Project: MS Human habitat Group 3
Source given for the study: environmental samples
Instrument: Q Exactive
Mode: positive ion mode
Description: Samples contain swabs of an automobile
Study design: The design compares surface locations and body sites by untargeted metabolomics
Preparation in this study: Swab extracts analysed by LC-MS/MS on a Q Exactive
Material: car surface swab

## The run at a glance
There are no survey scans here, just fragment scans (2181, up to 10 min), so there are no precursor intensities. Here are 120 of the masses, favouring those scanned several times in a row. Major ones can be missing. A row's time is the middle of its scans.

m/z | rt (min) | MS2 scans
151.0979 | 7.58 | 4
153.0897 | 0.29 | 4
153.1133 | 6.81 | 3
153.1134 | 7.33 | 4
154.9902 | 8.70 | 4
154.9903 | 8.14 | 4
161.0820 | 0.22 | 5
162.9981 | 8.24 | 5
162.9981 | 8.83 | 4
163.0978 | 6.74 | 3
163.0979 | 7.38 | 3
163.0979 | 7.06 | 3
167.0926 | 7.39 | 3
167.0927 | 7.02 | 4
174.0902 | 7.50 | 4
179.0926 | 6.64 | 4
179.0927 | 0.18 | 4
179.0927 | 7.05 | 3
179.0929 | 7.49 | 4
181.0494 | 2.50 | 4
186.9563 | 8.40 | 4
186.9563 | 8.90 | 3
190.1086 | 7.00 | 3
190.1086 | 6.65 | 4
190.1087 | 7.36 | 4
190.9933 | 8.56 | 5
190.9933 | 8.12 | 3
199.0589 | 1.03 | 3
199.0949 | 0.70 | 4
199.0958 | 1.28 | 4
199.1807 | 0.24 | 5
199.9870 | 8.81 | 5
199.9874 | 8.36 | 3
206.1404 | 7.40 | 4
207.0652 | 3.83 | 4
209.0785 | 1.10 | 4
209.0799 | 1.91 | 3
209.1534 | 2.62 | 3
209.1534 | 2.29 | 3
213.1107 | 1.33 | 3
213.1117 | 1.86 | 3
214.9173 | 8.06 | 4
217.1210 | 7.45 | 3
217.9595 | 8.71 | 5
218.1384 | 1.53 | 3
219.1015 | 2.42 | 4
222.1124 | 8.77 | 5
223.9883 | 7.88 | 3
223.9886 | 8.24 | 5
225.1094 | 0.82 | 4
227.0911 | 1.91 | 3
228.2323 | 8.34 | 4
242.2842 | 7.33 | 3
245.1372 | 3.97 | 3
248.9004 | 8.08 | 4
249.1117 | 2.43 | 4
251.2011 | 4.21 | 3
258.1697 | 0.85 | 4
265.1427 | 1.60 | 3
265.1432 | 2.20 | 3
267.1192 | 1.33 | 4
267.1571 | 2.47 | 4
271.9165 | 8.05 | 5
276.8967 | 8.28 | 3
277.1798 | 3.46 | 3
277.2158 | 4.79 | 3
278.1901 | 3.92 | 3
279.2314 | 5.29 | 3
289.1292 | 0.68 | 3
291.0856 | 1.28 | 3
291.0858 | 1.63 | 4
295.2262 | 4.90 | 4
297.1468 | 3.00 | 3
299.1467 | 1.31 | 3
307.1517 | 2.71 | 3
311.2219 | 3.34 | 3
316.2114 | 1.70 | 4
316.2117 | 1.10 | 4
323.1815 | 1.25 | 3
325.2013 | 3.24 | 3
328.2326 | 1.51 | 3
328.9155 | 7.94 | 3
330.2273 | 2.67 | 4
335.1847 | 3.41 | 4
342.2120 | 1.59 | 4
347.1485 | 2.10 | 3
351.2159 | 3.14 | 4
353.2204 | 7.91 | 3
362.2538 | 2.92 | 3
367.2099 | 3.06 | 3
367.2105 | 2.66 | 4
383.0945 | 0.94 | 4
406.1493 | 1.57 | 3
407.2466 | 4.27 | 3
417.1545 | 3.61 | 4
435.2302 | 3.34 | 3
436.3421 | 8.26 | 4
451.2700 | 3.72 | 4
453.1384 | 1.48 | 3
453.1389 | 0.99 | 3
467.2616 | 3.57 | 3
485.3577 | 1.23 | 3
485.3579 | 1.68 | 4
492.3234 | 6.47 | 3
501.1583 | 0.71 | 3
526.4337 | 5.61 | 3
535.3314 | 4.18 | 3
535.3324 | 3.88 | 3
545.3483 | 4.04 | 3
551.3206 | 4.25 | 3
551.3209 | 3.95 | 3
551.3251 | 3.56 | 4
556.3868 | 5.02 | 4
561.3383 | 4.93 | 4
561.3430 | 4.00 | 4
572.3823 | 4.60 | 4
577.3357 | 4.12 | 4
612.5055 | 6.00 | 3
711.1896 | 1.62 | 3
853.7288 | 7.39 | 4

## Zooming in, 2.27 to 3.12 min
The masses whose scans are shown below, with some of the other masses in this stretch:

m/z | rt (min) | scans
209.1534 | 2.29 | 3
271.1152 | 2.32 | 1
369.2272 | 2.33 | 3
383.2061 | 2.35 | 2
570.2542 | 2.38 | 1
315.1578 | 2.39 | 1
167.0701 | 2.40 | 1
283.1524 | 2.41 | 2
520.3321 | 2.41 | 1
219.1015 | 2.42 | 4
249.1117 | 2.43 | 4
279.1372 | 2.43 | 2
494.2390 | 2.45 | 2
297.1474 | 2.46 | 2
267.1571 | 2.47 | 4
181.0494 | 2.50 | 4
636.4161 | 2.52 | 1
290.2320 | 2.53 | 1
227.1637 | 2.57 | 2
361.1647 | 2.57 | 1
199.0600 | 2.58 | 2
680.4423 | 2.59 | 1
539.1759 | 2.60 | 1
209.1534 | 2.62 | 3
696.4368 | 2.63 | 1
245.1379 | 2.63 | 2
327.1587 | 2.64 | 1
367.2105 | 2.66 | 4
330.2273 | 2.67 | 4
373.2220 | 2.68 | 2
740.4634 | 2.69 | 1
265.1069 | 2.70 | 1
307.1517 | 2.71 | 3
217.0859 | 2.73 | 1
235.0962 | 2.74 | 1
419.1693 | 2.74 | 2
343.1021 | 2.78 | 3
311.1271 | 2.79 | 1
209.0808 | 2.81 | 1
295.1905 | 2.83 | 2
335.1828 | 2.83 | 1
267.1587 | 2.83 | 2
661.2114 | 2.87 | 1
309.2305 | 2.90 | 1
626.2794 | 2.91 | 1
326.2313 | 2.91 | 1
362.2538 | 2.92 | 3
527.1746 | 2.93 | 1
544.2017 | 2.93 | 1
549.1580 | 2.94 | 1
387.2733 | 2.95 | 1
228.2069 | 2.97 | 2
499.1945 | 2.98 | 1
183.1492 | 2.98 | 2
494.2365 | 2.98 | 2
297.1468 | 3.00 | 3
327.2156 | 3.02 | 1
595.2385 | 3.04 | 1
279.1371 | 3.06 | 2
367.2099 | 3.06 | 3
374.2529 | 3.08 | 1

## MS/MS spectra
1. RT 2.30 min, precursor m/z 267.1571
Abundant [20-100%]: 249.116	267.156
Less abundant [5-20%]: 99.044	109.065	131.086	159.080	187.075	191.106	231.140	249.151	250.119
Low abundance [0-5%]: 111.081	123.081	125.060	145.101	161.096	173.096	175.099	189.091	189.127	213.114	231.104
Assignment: Ion formula probably C13H24NaO4+. A better scan would help confirm this.

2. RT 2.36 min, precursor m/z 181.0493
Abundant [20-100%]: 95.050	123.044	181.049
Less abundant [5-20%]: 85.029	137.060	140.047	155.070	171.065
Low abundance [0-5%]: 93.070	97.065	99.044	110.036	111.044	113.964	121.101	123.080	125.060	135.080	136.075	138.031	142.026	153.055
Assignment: Composition C9H9O4+; not identified further. May be an in-source fragment. (p = 0.99).
Fragment ions: 85.029 C4H5O2+; 93.070 C7H9+; 95.050 C6H7O+; 97.065 C6H9O+; 99.044 C5H7O2+; 110.036 C6H6O2+•; 111.044 C6H7O2+; 123.044 C7H7O2+; 125.060 C7H9O2+; 137.060 C8H9O2+; 140.047 C7H8O3+•; 153.055 C8H9O3+; 181.049 C9H9O4+ precursor

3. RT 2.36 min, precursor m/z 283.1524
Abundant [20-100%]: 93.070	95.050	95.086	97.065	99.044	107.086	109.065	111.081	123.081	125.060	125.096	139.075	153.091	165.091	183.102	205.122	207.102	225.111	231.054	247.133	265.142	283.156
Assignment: Ion C15H23O5+, likely [M+H]+ of C15H22O5; structure open. (p = 0.75).
Fragment ions: 93.070 C7H9+; 95.050 C6H7O+; 95.086 C7H11+; 97.065 C6H9O+; 99.044 C5H7O2+; 107.086 C8H11+; 109.065 C7H9O+; 111.081 C7H11O+; 125.060 C7H9O2+; 139.075 C8H11O2+; 153.091 C9H13O2+; 165.091 C10H13O2+; 183.102 C10H15O3+; 205.122 C13H17O2+; 207.102 C12H15O3+; 247.133 C15H19O3+; 283.156 C15H23O5+ precursor
Ranked candidates for C15H22O5 [M+H]+: artemisinin, CC1CCC2C(C)C(=O)OC3OC4(C)CCC1C32OO4 0.28; CCC1C(=O)OC2OC3(C)CCC4CCCC1C42OO3 0.07; CC1COC2OC3(C)CCC4C(C)C(=O)CC1C24OO3 0.06; CC1CCC2CC(=O)OC3(C)OC4(C)CCC1C23OO4 0.06; CC12CC3OC4CCC(=O)OC4CC3OC1CCCO2 0.05; none of these 0.48

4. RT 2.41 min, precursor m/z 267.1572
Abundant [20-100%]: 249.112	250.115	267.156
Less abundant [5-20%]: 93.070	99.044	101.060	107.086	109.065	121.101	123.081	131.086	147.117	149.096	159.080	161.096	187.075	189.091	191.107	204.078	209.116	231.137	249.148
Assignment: Ion formula probably C13H24NaO4+. A better scan would help confirm this.

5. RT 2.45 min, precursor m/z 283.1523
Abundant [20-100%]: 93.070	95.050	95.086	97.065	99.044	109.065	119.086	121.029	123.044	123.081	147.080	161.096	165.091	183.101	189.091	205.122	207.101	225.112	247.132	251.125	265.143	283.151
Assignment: Mass differences fit H2O to 265.143, 2 H2O to 247.132. Low-mass fragments fit 119.086 C9H11+, 109.065 C7H9O+, 99.044 C5H7O2+, 97.065 C6H9O+, 95.086 C7H11+, 93.070 C7H9+.

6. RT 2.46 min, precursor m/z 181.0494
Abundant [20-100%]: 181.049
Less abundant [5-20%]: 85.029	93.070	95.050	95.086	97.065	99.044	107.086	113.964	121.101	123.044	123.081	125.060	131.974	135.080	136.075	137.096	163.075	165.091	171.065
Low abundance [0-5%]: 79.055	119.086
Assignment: Composition C9H9O4+; not identified further.

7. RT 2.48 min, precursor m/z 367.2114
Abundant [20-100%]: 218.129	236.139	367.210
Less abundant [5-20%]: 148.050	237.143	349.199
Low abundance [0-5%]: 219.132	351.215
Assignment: Ion formula probably C20H31O6+. A better scan would help confirm this.

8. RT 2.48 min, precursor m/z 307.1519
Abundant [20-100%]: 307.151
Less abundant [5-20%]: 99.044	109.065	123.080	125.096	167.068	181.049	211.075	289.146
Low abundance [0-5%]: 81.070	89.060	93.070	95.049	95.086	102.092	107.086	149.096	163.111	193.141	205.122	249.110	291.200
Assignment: Ion C15H24NaO5+, likely [M+Na]+ of C15H24O5; structure open. (p = 0.85).
Fragment ions: 81.070 C6H9+; 89.060 C4H9O2+; 93.070 C7H9+; 95.049 C6H7O+; 95.086 C7H11+; 99.044 C5H7O2+; 107.086 C8H11+; 109.065 C7H9O+; 149.096 C10H13O+; 163.111 C11H15O+; 167.068 C7H12NaO3+; 181.049 C9H9O4+; 205.122 C13H17O2+; 249.110 C12H18NaO4+; 307.151 C15H24NaO5+ precursor

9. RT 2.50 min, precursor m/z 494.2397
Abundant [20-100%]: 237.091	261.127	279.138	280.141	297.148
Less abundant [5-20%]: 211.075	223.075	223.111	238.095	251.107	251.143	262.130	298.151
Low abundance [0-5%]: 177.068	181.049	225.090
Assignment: Composition C25H36NO9+; not identified further. (p = 1.00).
Fragment ions: 181.049 C9H9O4+; 211.075 C14H11O2+; 223.075 C15H11O2+; 225.090 C15H13O2+; 237.091 C16H13O2+; 251.107 C17H15O2+; 251.143 C18H19O+; 261.127 C19H17O+; 297.148 C19H21O3+

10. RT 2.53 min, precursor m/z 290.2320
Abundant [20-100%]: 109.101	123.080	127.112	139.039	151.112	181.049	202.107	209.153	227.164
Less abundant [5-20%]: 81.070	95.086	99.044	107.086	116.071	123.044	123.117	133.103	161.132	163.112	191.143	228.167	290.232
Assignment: Ion C15H32NO4+, likely [M+NH4]+ of C15H28O4; structure open. (p = 0.84).
Fragment ions: 81.070 C6H9+; 95.086 C7H11+; 99.044 C5H7O2+; 107.086 C8H11+; 109.101 C8H13+; 123.044 C7H7O2+; 123.117 C9H15+; 127.112 C8H15O+; 151.112 C10H15O+; 161.132 C12H17+; 191.143 C13H19O+; 209.153 C13H21O2+; 227.164 C13H23O3+; 290.232 C15H32NO4+ precursor

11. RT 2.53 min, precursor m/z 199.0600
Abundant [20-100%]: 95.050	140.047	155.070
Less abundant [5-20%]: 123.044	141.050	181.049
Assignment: Syringic acid, C9H10O5, [M+H]+, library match (level 2). SMILES COc1cc(C(=O)O)cc(OC)c1O.
Fragment ions: 95.050 C6H7O+; 123.044 C7H7O2+; 140.047 C7H8O3+•; 155.070 C8H11O3+; 181.049 C9H9O4+

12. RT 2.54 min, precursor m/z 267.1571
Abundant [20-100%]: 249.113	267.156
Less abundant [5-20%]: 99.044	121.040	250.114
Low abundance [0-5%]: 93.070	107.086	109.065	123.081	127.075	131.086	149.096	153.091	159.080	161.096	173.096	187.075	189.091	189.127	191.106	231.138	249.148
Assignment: Mass differences fit H2O to 249.148, 2 H2O to 231.138. Low-mass fragments fit 149.096 C10H13O+, 127.075 C7H11O2+, 99.044 C5H7O2+.

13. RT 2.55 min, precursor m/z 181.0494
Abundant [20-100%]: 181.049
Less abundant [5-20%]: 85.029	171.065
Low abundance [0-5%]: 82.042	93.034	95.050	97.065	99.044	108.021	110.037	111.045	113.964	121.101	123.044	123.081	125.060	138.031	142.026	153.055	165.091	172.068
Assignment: Comes out with scan 11, and together they fit one molecule, C9H10O5, as [M+H]+ there and [M+H-H2O]+ here. Tentatively Syringic acid, COc1cc(C(=O)O)cc(OC)c1O (C9H10O5, [M+H-H2O]+). (p = 0.54).
Fragment ions: 85.029 C4H5O2+; 93.034 C6H5O+; 95.050 C6H7O+; 97.065 C6H9O+; 99.044 C5H7O2+; 110.037 C6H6O2+•; 111.045 C6H7O2+; 123.044 C7H7O2+; 125.060 C7H9O2+; 138.031 C7H6O3+•; 142.026 C6H6O4+•; 153.055 C8H9O3+; 181.049 C9H9O4+ precursor
Ranked candidates for C9H10O5 [M+H-H2O]+: Syringic acid, COc1cc(C(=O)O)cc(OC)c1O 0.54; 3-Hydroxy-4,5-dimethoxybenzoic acid, COc1cc(C(=O)O)cc(O)c1OC 0.05; none of these 0.41

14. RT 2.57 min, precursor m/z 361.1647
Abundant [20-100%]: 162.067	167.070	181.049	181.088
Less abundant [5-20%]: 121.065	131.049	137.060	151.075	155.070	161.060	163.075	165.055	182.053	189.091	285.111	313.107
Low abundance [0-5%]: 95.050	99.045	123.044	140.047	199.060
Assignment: Ion C20H25O6+, likely [M+H]+ of C20H24O6; structure open. (p = 0.95).
Fragment ions: 95.050 C6H7O+; 99.045 C5H7O2+; 121.065 C8H9O+; 123.044 C7H7O2+; 131.049 C9H7O+; 137.060 C8H9O2+; 151.075 C9H11O2+; 155.070 C8H11O3+; 161.060 C10H9O2+; 162.067 C10H10O2+•; 163.075 C10H11O2+; 165.055 C9H9O3+; 167.070 C9H11O3+; 181.049 C9H9O4+; 189.091 C12H13O2+; 199.060 C9H11O5+; 313.107 C18H17O5+

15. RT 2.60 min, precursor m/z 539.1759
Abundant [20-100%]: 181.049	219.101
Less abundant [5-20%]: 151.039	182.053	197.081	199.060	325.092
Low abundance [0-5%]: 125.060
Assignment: Ion C25H31O13+, likely [M+H]+ of C25H30O13; structure open. (p = 0.99).
Fragment ions: 125.060 C7H9O2+; 151.039 C8H7O3+; 181.049 C9H9O4+; 197.081 C10H13O4+; 199.060 C9H11O5+; 219.101 C13H15O3+; 325.092 C15H17O8+
Ranked candidates for C25H30O13 [M+H]+: COc1cc(C(=O)CCO)ccc1OC1OC(COC(=O)c2cc(OC)c(O)c(OC)c2)C(O)C(O)C1O (in silico) 0.09; COc1cc(C(=O)CCOC2OC(COC(=O)c3cc(OC)c(O)c(OC)c3)C(O)C(O)C2O)ccc1O (in silico) 0.03; none of these 0.88

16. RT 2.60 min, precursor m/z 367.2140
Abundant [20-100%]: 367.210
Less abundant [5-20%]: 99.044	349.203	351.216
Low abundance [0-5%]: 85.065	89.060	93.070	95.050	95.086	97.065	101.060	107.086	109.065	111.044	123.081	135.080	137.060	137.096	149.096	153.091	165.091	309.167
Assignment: Ion formula probably C20H31O6+. (p = 0.74).
Fragment ions: 85.065 C5H9O+; 89.060 C4H9O2+; 93.070 C7H9+; 95.050 C6H7O+; 95.086 C7H11+; 97.065 C6H9O+; 99.044 C5H7O2+; 101.060 C5H9O2+; 107.086 C8H11+; 109.065 C7H9O+; 111.044 C6H7O2+; 137.060 C8H9O2+; 137.096 C9H13O+; 149.096 C10H13O+; 153.091 C9H13O2+; 165.091 C10H13O2+; 367.210 C20H31O6+ precursor

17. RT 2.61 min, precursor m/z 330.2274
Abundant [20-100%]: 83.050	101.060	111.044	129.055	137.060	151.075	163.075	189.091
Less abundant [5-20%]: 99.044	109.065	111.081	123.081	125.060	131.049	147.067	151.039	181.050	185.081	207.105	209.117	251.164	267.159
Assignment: Ion C17H32NO5+, likely [M+NH4]+ of C17H28O5; structure open. A better scan would help confirm this. (p = 0.71).
Fragment ions: 83.050 C5H7O+; 99.044 C5H7O2+; 101.060 C5H9O2+; 109.065 C7H9O+; 111.044 C6H7O2+; 111.081 C7H11O+; 125.060 C7H9O2+; 129.055 C6H9O3+; 131.049 C9H7O+; 137.060 C8H9O2+; 151.039 C8H7O3+; 151.075 C9H11O2+; 163.075 C10H11O2+; 181.050 C9H9O4+; 185.081 C9H13O4+; 251.164 C15H23O3+; 267.159 C15H23O4+

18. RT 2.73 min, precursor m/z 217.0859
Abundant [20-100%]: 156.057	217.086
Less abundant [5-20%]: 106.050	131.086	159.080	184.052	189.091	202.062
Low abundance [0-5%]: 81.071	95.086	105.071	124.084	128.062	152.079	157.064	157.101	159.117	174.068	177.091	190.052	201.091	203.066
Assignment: Composition C13H13O3+; not identified further. (p = 1.00).
Fragment ions: 81.071 C6H9+; 128.062 C10H8+•; 131.086 C10H11+; 156.057 C11H8O+•; 157.064 C11H9O+; 159.080 C11H11O+; 174.068 C11H10O2+•; 184.052 C12H8O2+•; 189.091 C12H13O2+; 202.062 C12H10O3+•; 217.086 C13H13O3+ precursor

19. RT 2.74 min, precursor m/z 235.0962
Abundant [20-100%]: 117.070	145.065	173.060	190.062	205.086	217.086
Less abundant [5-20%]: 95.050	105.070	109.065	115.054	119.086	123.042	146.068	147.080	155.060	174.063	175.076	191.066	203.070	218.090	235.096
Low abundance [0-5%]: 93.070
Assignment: Composition C13H15O4+; not identified further. (p = 1.00).
Fragment ions: 93.070 C7H9+; 95.050 C6H7O+; 105.070 C8H9+; 109.065 C7H9O+; 115.054 C9H7+; 117.070 C9H9+; 119.086 C9H11+; 145.065 C10H9O+; 147.080 C10H11O+; 173.060 C11H9O2+; 175.076 C11H11O2+; 190.062 C11H10O3+•; 203.070 C12H11O3+; 205.086 C12H13O3+; 217.086 C13H13O3+; 235.096 C13H15O4+ precursor

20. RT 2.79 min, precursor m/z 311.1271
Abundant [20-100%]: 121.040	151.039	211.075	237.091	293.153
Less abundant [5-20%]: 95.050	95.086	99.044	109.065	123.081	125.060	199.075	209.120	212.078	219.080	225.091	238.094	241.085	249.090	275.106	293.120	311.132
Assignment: The ion is best explained as C19H19O4+.
Fragment ions: 95.050 C6H7O+; 95.086 C7H11+; 99.044 C5H7O2+; 109.065 C7H9O+; 125.060 C7H9O2+; 151.039 C8H7O3+; 199.075 C13H11O2+; 211.075 C14H11O2+; 219.080 C16H11O+; 225.091 C15H13O2+; 237.091 C16H13O2+; 241.085 C15H13O3+; 249.090 C17H13O2+; 311.132 C19H19O4+ precursor

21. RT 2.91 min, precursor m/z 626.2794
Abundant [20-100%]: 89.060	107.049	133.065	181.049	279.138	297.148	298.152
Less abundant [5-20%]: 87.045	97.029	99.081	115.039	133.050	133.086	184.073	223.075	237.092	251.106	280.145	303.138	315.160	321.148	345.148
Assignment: Ion C30H44NO13+, likely [M+NH4]+ of C30H40O13; structure open. (p = 0.96). Class: Lignan glycosides.
Fragment ions: 87.045 C4H7O2+; 89.060 C4H9O2+; 97.029 C5H5O2+; 99.081 C6H11O+; 107.049 C7H7O+; 115.039 C5H7O3+; 133.050 C5H9O4+; 133.065 C9H9O+; 133.086 C6H13O3+; 181.049 C9H9O4+; 223.075 C15H11O2+; 237.092 C16H13O2+; 251.106 C17H15O2+; 279.138 C19H19O2+; 280.145 C19H20O2+•; 297.148 C19H21O3+; 303.138 C21H19O2+; 315.160 C19H23O4+; 321.148 C21H21O3+

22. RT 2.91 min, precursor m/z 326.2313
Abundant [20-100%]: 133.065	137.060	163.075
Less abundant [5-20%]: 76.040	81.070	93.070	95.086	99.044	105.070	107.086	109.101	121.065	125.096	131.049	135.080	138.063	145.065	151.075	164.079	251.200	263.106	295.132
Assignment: Composition C18H32NO4+; not identified further. (p = 0.98).
Fragment ions: 81.070 C6H9+; 93.070 C7H9+; 95.086 C7H11+; 99.044 C5H7O2+; 105.070 C8H9+; 107.086 C8H11+; 109.101 C8H13+; 121.065 C8H9O+; 131.049 C9H7O+; 133.065 C9H9O+; 137.060 C8H9O2+; 145.065 C10H9O+; 151.075 C9H11O2+; 163.075 C10H11O2+; 251.200 C16H27O2+

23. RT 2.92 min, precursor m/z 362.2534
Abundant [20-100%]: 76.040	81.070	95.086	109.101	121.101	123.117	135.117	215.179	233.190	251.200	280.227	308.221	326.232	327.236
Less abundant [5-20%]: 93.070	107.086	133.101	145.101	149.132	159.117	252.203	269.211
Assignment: Ion C18H36NO6+, likely [M+H]+ of C18H35NO6; structure open. (p = 0.99).
Fragment ions: 76.040 C2H6NO2+; 81.070 C6H9+; 93.070 C7H9+; 95.086 C7H11+; 107.086 C8H11+; 109.101 C8H13+; 121.101 C9H13+; 123.117 C9H15+; 133.101 C10H13+; 135.117 C10H15+; 145.101 C11H13+; 149.132 C11H17+; 159.117 C12H15+; 215.179 C16H23+; 233.190 C16H25O+; 251.200 C16H27O2+; 269.211 C16H29O3+; 280.227 C17H30NO2+; 308.221 C18H30NO3+; 326.232 C18H32NO4+
Ranked candidates for C18H35NO6 [M+H]+: O=C(O)CNC(=O)CCCCCCCC(O)C(O)CCCCCCO (in silico) 0.16; none of these 0.84

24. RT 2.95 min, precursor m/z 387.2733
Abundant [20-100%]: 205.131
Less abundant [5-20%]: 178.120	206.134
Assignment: Composition C20H36N4NaO2+; not identified further. (p = 0.98).
Fragment ions: 178.120 C9H17NNaO+; 205.131 C10H18N2NaO+

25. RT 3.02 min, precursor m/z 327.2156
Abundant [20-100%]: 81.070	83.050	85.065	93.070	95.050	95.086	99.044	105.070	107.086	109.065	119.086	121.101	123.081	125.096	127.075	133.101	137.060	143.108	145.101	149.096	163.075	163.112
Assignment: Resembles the [M+H]+ spectrum of Sterebin A (CC(=O)C=CC1C(C)(O)C(O)C(O)C2C(C)(C)CCCC21C, m/z 311.2217); the precursor differs by +O. Likely C18H30O5, observed as [M+H]+. The link is tentative.
Fragment ions: 81.070 C6H9+; 83.050 C5H7O+; 85.065 C5H9O+; 93.070 C7H9+; 95.050 C6H7O+; 95.086 C7H11+; 99.044 C5H7O2+; 105.070 C8H9+; 107.086 C8H11+; 109.065 C7H9O+; 119.086 C9H11+; 121.101 C9H13+; 127.075 C7H11O2+; 133.101 C10H13+; 137.060 C8H9O2+; 145.101 C11H13+; 149.096 C10H13O+; 163.112 C11H15O+

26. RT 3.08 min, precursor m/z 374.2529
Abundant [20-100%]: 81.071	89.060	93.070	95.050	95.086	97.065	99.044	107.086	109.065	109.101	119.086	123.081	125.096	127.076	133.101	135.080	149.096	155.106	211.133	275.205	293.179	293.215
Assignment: Composition C19H36NO6+; not identified further. (p = 0.93).
Fragment ions: 81.071 C6H9+; 89.060 C4H9O2+; 93.070 C7H9+; 95.050 C6H7O+; 95.086 C7H11+; 97.065 C6H9O+; 99.044 C5H7O2+; 107.086 C8H11+; 109.065 C7H9O+; 109.101 C8H13+; 119.086 C9H11+; 127.076 C7H11O2+; 133.101 C10H13+; 149.096 C10H13O+; 155.106 C9H15O2+; 211.133 C12H19O3+

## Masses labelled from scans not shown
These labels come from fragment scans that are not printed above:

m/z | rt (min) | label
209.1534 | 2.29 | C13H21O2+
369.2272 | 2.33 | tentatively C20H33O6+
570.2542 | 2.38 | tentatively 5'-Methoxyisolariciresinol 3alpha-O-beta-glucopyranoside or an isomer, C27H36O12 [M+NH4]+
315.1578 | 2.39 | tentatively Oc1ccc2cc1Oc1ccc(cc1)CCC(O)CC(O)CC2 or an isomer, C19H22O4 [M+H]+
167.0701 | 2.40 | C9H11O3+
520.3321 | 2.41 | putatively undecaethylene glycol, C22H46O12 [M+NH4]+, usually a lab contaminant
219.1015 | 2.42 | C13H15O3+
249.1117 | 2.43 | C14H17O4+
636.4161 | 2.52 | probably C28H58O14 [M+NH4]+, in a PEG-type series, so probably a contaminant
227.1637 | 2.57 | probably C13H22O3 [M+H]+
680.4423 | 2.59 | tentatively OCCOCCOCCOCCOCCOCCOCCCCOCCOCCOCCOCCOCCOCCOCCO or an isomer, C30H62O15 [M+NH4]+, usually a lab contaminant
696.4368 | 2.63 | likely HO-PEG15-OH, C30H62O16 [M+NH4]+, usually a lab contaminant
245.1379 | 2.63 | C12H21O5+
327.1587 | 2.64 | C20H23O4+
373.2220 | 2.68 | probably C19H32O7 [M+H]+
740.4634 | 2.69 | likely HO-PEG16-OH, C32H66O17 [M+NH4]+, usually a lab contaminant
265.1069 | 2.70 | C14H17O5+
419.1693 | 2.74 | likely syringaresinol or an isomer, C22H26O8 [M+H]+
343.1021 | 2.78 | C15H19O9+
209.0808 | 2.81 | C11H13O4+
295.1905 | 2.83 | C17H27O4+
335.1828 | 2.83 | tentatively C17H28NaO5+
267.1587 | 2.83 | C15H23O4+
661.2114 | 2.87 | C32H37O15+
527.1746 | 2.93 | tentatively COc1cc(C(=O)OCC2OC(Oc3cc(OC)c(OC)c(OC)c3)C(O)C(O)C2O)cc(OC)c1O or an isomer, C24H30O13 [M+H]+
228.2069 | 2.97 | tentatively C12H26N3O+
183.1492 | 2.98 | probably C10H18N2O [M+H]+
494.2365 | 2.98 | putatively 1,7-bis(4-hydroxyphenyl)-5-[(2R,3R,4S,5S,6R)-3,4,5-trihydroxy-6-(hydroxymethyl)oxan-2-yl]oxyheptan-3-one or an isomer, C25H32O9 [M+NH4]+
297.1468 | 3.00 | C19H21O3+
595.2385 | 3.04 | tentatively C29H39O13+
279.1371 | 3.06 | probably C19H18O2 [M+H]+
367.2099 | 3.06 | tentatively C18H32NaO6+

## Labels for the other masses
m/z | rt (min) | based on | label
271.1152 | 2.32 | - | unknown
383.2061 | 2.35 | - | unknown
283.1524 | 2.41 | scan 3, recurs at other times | probably C15H22O5 [M+H]+ (perhaps background, or a peak's tail)
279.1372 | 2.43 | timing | probably [M+H-2H2O]+ of the molecule that gives 315.1578 (tentatively Oc1ccc2cc1Oc1ccc(cc1)CCC(O)CC(O)CC2 or an isomer)
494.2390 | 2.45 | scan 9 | C25H36NO9+
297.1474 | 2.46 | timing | probably [M+H-H2O]+ of the molecule that gives 315.1578 (tentatively Oc1ccc2cc1Oc1ccc(cc1)CCC(O)CC(O)CC2 or an isomer)
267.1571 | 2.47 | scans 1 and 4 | tentatively C13H24NaO4+
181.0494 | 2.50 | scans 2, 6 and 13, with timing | probably [M+H-H2O]+ of the molecule that gives 199.0600 (putatively Syringic acid)
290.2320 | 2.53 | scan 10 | probably C15H28O4 [M+NH4]+
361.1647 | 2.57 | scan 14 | probably C20H24O6 [M+H]+
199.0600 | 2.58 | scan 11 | putatively Syringic acid, C9H10O5 [M+H]+
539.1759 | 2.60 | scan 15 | probably C25H30O13 [M+H]+
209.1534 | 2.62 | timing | probably [M+H-H2O]+ of the molecule that gives 227.1637 (C13H22O3)
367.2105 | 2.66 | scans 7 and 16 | tentatively C20H31O6+
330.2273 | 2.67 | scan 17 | probably C17H28O5 [M+NH4]+
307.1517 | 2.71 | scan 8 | probably C15H24O5 [M+Na]+
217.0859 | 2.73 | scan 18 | C13H13O3+
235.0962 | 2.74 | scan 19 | C13H15O4+
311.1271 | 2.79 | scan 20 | C19H19O4+
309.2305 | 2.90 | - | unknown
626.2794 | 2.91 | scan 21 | probably C30H40O13 [M+NH4]+
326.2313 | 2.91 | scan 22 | C18H32NO4+
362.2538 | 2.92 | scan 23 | probably C18H35NO6 [M+H]+
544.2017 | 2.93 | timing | probably [M+NH4]+ of the molecule that gives 527.1746 (C24H30O13)
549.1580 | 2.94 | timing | probably [M+Na]+ of the molecule that gives 527.1746 (C24H30O13)
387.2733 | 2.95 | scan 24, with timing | probably [2M+Na]+ of the molecule that gives 183.1492 (C10H18N2O)
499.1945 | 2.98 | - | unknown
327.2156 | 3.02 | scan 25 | probably C18H30O5 [M+H]+
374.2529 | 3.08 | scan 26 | C19H36NO6+

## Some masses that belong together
- At 2.39 min, 3 masses probably come from one molecule, tentatively Oc1ccc2cc1Oc1ccc(cc1)CCC(O)CC(O)CC2 or an isomer (C19H22O4): 315.1578 [M+H]+, 297.1474 [M+H-H2O]+ and 279.1372 [M+H-2H2O]+.
- At 2.57 min, 2 masses probably come from one molecule, C13H22O3: 227.1637 [M+H]+ and 209.1534 [M+H-H2O]+.
- At 2.58 min, 2 masses probably come from one molecule, putatively Syringic acid (C9H10O5): 199.0600 [M+H]+ and 181.0494 [M+H-H2O]+.
- At 2.93 min, 3 masses probably come from one molecule, tentatively COc1cc(C(=O)OCC2OC(Oc3cc(OC)c(OC)c(OC)c3)C(O)C(O)C2O)cc(OC)c1O or an isomer (C24H30O13): 527.1746 [M+H]+, 549.1580 [M+Na]+ and 544.2017 [M+NH4]+.
- At 2.98 min, 2 masses probably come from one molecule, C10H18N2O: 183.1492 [M+H]+ and 387.2733 [2M+Na]+.